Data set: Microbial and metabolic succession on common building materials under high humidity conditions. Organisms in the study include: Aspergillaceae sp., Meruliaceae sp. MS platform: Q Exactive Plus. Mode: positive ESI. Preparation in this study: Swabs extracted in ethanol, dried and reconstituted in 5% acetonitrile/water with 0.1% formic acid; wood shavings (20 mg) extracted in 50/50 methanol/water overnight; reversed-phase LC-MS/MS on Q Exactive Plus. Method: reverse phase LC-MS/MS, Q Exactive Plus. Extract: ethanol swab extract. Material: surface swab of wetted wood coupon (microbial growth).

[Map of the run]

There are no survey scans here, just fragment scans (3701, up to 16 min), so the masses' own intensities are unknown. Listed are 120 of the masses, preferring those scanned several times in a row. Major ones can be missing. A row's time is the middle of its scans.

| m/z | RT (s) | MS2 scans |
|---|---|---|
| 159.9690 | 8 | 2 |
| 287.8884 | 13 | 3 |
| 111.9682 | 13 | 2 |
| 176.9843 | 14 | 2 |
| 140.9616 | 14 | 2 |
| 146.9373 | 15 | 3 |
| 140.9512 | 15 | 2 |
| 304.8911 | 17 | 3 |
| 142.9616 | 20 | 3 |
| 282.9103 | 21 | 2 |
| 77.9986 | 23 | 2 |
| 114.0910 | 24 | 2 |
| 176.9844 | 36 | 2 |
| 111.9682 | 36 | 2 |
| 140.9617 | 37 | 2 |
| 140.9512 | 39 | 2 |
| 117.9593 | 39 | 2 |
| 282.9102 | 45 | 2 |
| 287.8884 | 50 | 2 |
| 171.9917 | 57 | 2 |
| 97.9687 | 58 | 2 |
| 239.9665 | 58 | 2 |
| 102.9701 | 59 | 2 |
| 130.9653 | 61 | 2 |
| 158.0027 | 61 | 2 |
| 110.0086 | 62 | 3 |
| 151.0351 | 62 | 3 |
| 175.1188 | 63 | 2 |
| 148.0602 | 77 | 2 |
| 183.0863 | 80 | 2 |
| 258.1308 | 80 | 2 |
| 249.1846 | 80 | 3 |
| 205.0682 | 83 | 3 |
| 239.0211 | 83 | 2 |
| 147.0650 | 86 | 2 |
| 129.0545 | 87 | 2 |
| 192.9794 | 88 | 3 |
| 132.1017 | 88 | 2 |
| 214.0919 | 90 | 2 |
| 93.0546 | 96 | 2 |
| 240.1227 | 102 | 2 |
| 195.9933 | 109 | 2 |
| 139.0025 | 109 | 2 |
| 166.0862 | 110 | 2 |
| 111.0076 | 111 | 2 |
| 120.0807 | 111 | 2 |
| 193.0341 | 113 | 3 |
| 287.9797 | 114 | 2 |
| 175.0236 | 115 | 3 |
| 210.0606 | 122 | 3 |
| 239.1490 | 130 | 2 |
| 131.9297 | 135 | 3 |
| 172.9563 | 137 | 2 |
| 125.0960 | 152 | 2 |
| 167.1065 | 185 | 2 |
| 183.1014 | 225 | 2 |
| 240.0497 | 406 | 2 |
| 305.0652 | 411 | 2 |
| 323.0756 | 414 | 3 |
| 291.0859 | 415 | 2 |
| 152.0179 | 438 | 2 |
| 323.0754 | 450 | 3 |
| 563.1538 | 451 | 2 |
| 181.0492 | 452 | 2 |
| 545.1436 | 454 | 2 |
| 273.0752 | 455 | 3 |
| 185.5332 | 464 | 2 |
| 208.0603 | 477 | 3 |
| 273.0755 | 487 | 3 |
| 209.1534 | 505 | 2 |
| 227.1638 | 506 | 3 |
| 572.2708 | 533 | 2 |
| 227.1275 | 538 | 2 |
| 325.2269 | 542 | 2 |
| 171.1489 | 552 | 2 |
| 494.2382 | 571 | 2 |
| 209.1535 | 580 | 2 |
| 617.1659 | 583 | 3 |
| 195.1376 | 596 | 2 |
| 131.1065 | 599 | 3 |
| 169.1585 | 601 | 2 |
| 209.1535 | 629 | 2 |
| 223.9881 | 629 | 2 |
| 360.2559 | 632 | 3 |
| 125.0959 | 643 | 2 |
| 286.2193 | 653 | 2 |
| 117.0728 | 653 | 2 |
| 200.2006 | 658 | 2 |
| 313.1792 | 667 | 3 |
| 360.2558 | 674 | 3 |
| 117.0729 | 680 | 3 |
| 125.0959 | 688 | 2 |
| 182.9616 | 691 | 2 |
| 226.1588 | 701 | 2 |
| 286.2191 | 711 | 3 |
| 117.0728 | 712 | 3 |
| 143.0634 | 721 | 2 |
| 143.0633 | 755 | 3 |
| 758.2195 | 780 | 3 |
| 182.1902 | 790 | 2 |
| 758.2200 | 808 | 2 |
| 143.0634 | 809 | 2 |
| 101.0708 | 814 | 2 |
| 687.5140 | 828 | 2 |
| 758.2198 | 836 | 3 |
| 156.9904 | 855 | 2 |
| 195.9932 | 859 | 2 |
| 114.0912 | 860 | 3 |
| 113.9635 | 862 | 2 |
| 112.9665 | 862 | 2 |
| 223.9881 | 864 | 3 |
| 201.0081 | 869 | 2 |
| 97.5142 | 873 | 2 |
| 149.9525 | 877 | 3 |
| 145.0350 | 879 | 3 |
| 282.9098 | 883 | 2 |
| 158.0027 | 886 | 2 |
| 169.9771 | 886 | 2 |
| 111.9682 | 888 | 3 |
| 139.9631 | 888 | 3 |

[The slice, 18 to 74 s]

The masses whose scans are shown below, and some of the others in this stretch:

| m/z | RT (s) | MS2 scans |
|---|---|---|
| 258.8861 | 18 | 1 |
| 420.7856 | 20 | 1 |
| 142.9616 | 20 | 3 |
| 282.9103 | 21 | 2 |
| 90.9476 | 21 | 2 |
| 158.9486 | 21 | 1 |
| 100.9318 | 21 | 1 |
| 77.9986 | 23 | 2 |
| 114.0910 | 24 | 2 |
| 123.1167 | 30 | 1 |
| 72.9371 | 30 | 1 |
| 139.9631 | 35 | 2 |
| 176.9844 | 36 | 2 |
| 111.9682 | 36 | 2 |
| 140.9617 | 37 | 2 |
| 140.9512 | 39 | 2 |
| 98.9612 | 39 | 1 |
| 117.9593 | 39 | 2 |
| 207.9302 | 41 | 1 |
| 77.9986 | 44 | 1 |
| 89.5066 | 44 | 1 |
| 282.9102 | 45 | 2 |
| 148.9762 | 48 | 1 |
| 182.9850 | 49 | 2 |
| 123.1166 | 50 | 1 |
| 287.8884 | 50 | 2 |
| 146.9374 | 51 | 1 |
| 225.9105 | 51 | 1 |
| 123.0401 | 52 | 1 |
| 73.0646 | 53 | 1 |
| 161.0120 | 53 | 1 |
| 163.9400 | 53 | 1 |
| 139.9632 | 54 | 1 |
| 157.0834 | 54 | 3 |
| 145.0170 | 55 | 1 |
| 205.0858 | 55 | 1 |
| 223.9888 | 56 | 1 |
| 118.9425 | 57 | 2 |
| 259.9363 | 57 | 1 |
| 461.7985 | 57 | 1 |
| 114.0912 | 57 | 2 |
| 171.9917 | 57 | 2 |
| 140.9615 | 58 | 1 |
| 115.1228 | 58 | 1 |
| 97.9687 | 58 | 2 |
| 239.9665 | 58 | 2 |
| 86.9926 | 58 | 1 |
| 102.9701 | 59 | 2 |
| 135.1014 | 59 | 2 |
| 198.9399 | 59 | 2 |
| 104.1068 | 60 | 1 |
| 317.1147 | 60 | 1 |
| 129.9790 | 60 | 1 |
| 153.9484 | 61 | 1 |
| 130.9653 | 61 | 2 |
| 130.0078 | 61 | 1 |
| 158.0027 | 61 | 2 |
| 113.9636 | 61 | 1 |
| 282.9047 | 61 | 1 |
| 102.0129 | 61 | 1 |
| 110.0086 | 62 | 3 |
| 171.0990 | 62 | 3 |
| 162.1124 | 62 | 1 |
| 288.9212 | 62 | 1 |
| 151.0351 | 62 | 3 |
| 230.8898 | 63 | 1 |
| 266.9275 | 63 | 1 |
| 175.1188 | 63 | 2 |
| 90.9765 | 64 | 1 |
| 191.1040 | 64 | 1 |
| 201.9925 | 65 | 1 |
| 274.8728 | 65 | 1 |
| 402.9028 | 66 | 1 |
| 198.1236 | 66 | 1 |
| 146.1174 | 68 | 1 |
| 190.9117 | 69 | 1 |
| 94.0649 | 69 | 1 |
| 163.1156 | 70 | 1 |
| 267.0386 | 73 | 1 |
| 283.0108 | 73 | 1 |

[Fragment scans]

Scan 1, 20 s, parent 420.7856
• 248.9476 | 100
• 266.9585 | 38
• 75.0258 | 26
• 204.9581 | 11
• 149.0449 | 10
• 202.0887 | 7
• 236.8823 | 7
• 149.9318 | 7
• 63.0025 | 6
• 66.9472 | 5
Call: Reads as inorganic or metal-containing ion. Estimated probability 0.80.

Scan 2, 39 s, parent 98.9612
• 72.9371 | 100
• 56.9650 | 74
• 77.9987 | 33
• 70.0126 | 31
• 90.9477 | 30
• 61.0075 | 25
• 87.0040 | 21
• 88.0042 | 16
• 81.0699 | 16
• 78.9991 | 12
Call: No annotation.

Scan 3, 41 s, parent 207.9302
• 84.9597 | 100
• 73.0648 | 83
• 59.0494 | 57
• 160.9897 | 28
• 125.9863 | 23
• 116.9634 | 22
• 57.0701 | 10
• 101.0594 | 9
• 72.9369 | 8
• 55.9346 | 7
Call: Unknown.

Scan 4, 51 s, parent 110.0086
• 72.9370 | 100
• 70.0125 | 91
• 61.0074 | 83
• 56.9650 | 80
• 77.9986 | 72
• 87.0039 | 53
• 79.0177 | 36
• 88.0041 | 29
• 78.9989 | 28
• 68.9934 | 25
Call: Unknown.

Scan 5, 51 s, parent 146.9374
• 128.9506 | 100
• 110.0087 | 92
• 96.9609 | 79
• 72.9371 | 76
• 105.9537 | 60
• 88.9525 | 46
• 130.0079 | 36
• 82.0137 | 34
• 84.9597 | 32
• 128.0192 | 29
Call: Reads as inorganic or metal-containing ion. Estimated probability 0.80.

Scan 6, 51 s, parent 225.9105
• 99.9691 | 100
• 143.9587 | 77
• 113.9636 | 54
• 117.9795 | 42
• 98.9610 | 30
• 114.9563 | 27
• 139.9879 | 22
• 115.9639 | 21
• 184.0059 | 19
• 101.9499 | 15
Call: Reads as inorganic or metal-containing ion. Estimated probability 0.80.

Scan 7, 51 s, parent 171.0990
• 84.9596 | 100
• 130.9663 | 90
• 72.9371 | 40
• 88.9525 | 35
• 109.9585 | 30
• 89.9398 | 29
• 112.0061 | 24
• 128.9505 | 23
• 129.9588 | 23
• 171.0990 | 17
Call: Ion formula C7H16NaO3+; adduct and structure open. Another ion of the same compound would help confirm this. Some main peaks are unassigned, so the spectrum may be mixed.

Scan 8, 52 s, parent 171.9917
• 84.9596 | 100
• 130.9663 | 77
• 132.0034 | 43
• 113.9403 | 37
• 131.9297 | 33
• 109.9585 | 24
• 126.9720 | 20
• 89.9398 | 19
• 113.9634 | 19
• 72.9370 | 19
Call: Reads as inorganic or metal-containing ion. Estimated probability 0.80.

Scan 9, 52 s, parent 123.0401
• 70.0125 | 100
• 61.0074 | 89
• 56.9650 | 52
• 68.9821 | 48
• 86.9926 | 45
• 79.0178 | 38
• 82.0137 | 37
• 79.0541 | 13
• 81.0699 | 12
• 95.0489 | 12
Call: No annotation.

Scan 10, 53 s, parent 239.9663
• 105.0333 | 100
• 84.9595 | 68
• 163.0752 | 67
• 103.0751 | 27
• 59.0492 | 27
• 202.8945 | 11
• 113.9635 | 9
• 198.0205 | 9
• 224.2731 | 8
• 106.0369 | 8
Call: Reads as inorganic or metal-containing ion. This scan alone may not settle the call. Estimated probability 0.78.

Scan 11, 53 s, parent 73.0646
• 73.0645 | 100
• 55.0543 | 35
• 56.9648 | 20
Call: Ion C4H9O+, likely [M+H]+ of C4H8O; structure open. Estimated probability 0.96. Class: Organooxygen compounds.
Fragment ions:
- 73.0645 = precursor
- 55.0543 = C4H7+
Candidates for C4H8O [M+H]+, with the chance of each:
- Butanone, CCC(C)=O 0.15
- 2-methylpropanal, CC(C)C=O 0.14
- 3-Buten-1-ol, C=CCCO 0.11
- not listed 0.60

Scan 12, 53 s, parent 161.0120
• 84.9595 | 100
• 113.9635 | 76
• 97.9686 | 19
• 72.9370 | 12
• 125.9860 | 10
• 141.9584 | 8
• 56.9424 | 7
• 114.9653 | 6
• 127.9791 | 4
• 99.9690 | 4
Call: Reads as inorganic or metal-containing ion. Estimated probability 0.80.

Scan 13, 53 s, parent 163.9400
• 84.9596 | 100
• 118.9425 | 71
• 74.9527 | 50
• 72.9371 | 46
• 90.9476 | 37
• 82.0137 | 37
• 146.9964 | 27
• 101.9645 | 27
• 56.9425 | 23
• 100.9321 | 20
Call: Not annotated.

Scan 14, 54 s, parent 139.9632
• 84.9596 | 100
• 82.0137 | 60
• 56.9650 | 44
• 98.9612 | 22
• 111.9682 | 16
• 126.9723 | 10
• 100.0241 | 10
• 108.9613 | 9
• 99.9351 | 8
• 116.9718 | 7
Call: Reads as inorganic or metal-containing ion. Estimated probability 0.80.

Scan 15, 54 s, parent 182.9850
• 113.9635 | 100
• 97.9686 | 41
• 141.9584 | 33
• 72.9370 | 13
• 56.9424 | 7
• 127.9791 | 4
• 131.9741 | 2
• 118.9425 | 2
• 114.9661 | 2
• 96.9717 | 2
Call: Reads as inorganic or metal-containing ion. Estimated probability 0.80.

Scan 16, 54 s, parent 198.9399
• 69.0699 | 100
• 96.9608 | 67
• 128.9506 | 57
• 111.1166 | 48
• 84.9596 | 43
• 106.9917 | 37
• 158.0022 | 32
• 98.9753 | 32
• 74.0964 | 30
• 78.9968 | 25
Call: No confident match or formula.

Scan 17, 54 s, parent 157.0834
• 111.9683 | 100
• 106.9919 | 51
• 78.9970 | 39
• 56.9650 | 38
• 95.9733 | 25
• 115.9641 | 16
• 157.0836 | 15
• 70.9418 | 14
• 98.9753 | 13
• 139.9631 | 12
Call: Ion formula C6H14NaO3+; adduct and structure open. Another ion of the same compound would help confirm this. Some main peaks are unassigned, so the spectrum may be mixed.

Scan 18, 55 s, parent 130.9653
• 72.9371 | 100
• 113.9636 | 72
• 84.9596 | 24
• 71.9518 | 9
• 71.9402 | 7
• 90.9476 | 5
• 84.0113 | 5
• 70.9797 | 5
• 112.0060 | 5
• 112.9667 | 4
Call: Likely calcium adduct ion: CaC3H2NONa+. This scan alone may not settle the call. Estimated probability 0.70.

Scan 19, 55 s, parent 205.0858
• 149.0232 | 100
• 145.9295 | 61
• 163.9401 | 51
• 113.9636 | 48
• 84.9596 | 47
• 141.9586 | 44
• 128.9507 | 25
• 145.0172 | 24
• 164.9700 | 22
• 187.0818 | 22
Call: Tentative composition C12H13O3+. Some main peaks are unassigned, so the spectrum may be mixed.

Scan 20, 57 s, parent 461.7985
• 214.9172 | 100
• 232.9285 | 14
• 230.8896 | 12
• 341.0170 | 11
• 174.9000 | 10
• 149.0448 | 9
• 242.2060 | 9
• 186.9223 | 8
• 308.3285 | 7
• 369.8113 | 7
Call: Reads as inorganic or metal-containing ion. Estimated probability 0.80.

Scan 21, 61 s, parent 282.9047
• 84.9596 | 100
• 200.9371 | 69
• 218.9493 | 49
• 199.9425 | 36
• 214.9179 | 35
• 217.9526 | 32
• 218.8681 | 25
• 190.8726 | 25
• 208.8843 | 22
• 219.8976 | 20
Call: Reads as inorganic or metal-containing ion. Estimated probability 0.80.

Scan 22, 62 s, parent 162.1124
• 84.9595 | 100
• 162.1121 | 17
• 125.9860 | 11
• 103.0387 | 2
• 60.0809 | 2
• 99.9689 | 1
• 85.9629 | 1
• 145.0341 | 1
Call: Ion formula C7H16NO3+; adduct and structure open. Some main peaks are unassigned, so the spectrum may be mixed.

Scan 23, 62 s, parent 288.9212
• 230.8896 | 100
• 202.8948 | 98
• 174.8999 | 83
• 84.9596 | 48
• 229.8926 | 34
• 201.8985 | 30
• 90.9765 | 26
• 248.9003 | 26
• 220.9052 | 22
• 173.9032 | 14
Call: Reads as inorganic or metal-containing ion. Estimated probability 0.80.

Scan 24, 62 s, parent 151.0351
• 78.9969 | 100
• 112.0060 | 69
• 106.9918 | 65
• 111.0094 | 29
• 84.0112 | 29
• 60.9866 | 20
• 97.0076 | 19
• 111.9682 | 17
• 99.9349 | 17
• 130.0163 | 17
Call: No annotation.

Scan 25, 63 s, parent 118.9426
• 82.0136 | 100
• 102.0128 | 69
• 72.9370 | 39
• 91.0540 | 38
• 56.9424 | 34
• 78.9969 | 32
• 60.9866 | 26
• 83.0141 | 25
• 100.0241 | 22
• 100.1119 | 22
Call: Mass differences fit CH2O2 to 72.9370.

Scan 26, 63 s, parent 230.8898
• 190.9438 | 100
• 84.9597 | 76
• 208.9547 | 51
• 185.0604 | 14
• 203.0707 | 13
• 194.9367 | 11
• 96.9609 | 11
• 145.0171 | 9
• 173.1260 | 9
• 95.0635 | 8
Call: Reads as inorganic or metal-containing ion. Estimated probability 0.80.

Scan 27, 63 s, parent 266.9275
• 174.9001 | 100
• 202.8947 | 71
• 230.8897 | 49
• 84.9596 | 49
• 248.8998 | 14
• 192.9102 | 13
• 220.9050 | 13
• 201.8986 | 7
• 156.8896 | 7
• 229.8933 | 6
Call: Reads as inorganic or metal-containing ion. Estimated probability 0.80.

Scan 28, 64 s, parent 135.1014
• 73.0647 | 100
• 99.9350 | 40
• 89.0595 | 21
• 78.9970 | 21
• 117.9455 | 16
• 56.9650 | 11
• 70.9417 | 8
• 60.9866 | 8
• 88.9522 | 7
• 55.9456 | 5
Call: [M+H]+ of C6H14O3, probably 2-(2-Ethoxyethoxy)ethanol, CCOCCOCCO. Estimated probability 0.76. Class: Organooxygen compounds.
Fragment ions:
- 89.0595 = C4H9O2+
- 73.0647 = C4H9O+ (*CCOCC)
Candidates for C6H14O3 [M+H]+, with the chance of each:
- 2-(2-Ethoxyethoxy)ethanol, CCOCCOCCO 0.76
- not listed 0.24

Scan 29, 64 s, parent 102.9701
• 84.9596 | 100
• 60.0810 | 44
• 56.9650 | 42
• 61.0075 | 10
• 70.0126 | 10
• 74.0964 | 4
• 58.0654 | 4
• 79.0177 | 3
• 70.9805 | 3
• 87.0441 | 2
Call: Mass differences fit H2O to 84.9596, CH2O2 to 56.9650.

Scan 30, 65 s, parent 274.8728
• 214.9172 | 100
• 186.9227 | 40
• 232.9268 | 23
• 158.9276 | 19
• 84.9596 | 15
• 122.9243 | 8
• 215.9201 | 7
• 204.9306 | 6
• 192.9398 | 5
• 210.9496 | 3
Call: Reads as inorganic or metal-containing ion. Estimated probability 0.80.

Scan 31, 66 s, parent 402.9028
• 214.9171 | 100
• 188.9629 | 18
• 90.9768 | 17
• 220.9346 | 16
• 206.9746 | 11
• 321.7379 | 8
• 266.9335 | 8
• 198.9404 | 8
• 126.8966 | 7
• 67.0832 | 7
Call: Reads as inorganic or metal-containing ion. Estimated probability 0.80.

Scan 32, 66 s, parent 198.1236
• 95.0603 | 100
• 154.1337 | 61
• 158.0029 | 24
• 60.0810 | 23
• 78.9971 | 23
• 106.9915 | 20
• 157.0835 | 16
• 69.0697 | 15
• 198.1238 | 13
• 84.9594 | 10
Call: [M+H]+ of C9H15N3O2; best candidate, uncertain: Hercynine, C[N+](C)(C)C(Cc1cnc[nH]1)C(=O)[O-]. Estimated probability 0.65. Class: Carboxylic acids and derivatives. This scan alone may not settle the call.
Fragment ions:
- 198.1238 = precursor
- 154.1337 = C8H16N3+
- 95.0603 = C5H7N2+
- 69.0697 = C5H9+
- 60.0810 = C3H10N+
Candidates for C9H15N3O2 [M+H]+, with the chance of each:
- Hercynine, C[N+](C)(C)C(Cc1cnc[nH]1)C(=O)[O-] 0.65
- not listed 0.35

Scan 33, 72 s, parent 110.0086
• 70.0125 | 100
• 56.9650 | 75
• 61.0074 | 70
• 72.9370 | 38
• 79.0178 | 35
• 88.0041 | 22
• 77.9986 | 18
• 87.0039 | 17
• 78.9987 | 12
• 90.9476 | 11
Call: No annotation.

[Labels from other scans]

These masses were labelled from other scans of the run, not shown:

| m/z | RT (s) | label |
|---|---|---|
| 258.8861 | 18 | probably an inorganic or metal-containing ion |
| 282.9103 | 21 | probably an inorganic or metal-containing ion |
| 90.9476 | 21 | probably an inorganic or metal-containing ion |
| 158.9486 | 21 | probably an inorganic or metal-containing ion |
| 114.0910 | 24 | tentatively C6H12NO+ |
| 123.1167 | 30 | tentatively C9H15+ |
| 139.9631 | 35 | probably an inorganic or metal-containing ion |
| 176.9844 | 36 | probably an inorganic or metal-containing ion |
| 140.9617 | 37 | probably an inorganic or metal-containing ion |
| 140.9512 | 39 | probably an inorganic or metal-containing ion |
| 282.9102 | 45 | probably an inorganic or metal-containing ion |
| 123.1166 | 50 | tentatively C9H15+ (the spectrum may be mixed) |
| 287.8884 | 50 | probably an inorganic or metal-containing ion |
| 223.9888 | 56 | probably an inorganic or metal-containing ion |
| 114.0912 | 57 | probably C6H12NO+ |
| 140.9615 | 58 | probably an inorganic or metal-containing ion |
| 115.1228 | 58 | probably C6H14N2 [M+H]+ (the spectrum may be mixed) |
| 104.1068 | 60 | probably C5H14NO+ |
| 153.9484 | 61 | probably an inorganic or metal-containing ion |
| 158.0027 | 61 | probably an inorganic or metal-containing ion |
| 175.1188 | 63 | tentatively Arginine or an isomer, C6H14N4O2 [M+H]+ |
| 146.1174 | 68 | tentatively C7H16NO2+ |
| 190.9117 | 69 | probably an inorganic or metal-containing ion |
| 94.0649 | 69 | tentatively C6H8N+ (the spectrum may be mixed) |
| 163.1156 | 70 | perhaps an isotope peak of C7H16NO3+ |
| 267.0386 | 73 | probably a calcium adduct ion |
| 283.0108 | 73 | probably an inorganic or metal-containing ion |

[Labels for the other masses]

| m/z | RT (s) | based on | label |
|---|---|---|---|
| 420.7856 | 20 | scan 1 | probably an inorganic or metal-containing ion |
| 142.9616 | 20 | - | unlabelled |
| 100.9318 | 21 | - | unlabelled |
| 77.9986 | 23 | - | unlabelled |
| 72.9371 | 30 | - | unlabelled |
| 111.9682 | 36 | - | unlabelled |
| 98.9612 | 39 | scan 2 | unlabelled |
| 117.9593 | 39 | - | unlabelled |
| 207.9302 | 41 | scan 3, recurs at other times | unlabelled (perhaps background, or a peak's tail) |
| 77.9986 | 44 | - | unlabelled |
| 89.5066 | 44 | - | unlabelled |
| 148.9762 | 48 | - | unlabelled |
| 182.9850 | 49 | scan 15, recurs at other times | probably an inorganic or metal-containing ion (perhaps background, or a peak's tail) |
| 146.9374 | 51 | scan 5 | probably an inorganic or metal-containing ion |
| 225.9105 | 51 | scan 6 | probably an inorganic or metal-containing ion |
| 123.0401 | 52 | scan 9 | unlabelled |
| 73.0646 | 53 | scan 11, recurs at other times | probably C4H8O [M+H]+ (perhaps background, or a peak's tail) |
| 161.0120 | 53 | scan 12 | probably an inorganic or metal-containing ion |
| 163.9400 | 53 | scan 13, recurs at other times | unlabelled (perhaps background, or a peak's tail) |
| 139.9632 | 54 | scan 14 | probably an inorganic or metal-containing ion |
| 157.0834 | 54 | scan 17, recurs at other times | probably C6H14NaO3+ (the spectrum may be mixed) (perhaps background, or a peak's tail) |
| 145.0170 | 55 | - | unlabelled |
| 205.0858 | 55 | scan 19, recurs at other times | tentatively C12H13O3+ (the spectrum may be mixed) (perhaps background, or a peak's tail) |
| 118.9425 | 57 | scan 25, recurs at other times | unlabelled (perhaps background, or a peak's tail) |
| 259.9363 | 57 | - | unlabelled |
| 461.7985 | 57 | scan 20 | probably an inorganic or metal-containing ion |
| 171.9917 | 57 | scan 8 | probably an inorganic or metal-containing ion |
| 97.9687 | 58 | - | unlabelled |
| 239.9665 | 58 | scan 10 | probably an inorganic or metal-containing ion |
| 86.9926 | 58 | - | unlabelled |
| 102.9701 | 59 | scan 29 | unlabelled |
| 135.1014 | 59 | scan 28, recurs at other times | likely 2-(2-Ethoxyethoxy)ethanol, C6H14O3 [M+H]+, usually a lab contaminant (perhaps background, or a peak's tail) |
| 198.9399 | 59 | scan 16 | unlabelled |
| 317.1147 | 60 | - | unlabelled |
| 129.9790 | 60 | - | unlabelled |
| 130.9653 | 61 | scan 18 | probably a calcium adduct ion |
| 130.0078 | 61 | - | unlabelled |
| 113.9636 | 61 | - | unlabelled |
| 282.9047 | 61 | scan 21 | probably an inorganic or metal-containing ion |
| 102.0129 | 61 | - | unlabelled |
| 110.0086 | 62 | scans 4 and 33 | unlabelled |
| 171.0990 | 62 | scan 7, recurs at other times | probably C7H16NaO3+ (the spectrum may be mixed) (perhaps background, or a peak's tail) |
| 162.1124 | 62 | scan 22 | probably C7H16NO3+ (the spectrum may be mixed) |
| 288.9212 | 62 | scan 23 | probably an inorganic or metal-containing ion |
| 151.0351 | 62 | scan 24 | unlabelled |
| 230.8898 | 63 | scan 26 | probably an inorganic or metal-containing ion |
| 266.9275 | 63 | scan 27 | probably an inorganic or metal-containing ion |
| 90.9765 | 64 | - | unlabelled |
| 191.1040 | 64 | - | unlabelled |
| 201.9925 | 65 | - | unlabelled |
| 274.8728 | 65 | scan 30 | probably an inorganic or metal-containing ion |
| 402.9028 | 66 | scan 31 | probably an inorganic or metal-containing ion |
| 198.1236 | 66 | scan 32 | tentatively Hercynine, C9H15N3O2 [M+H]+ |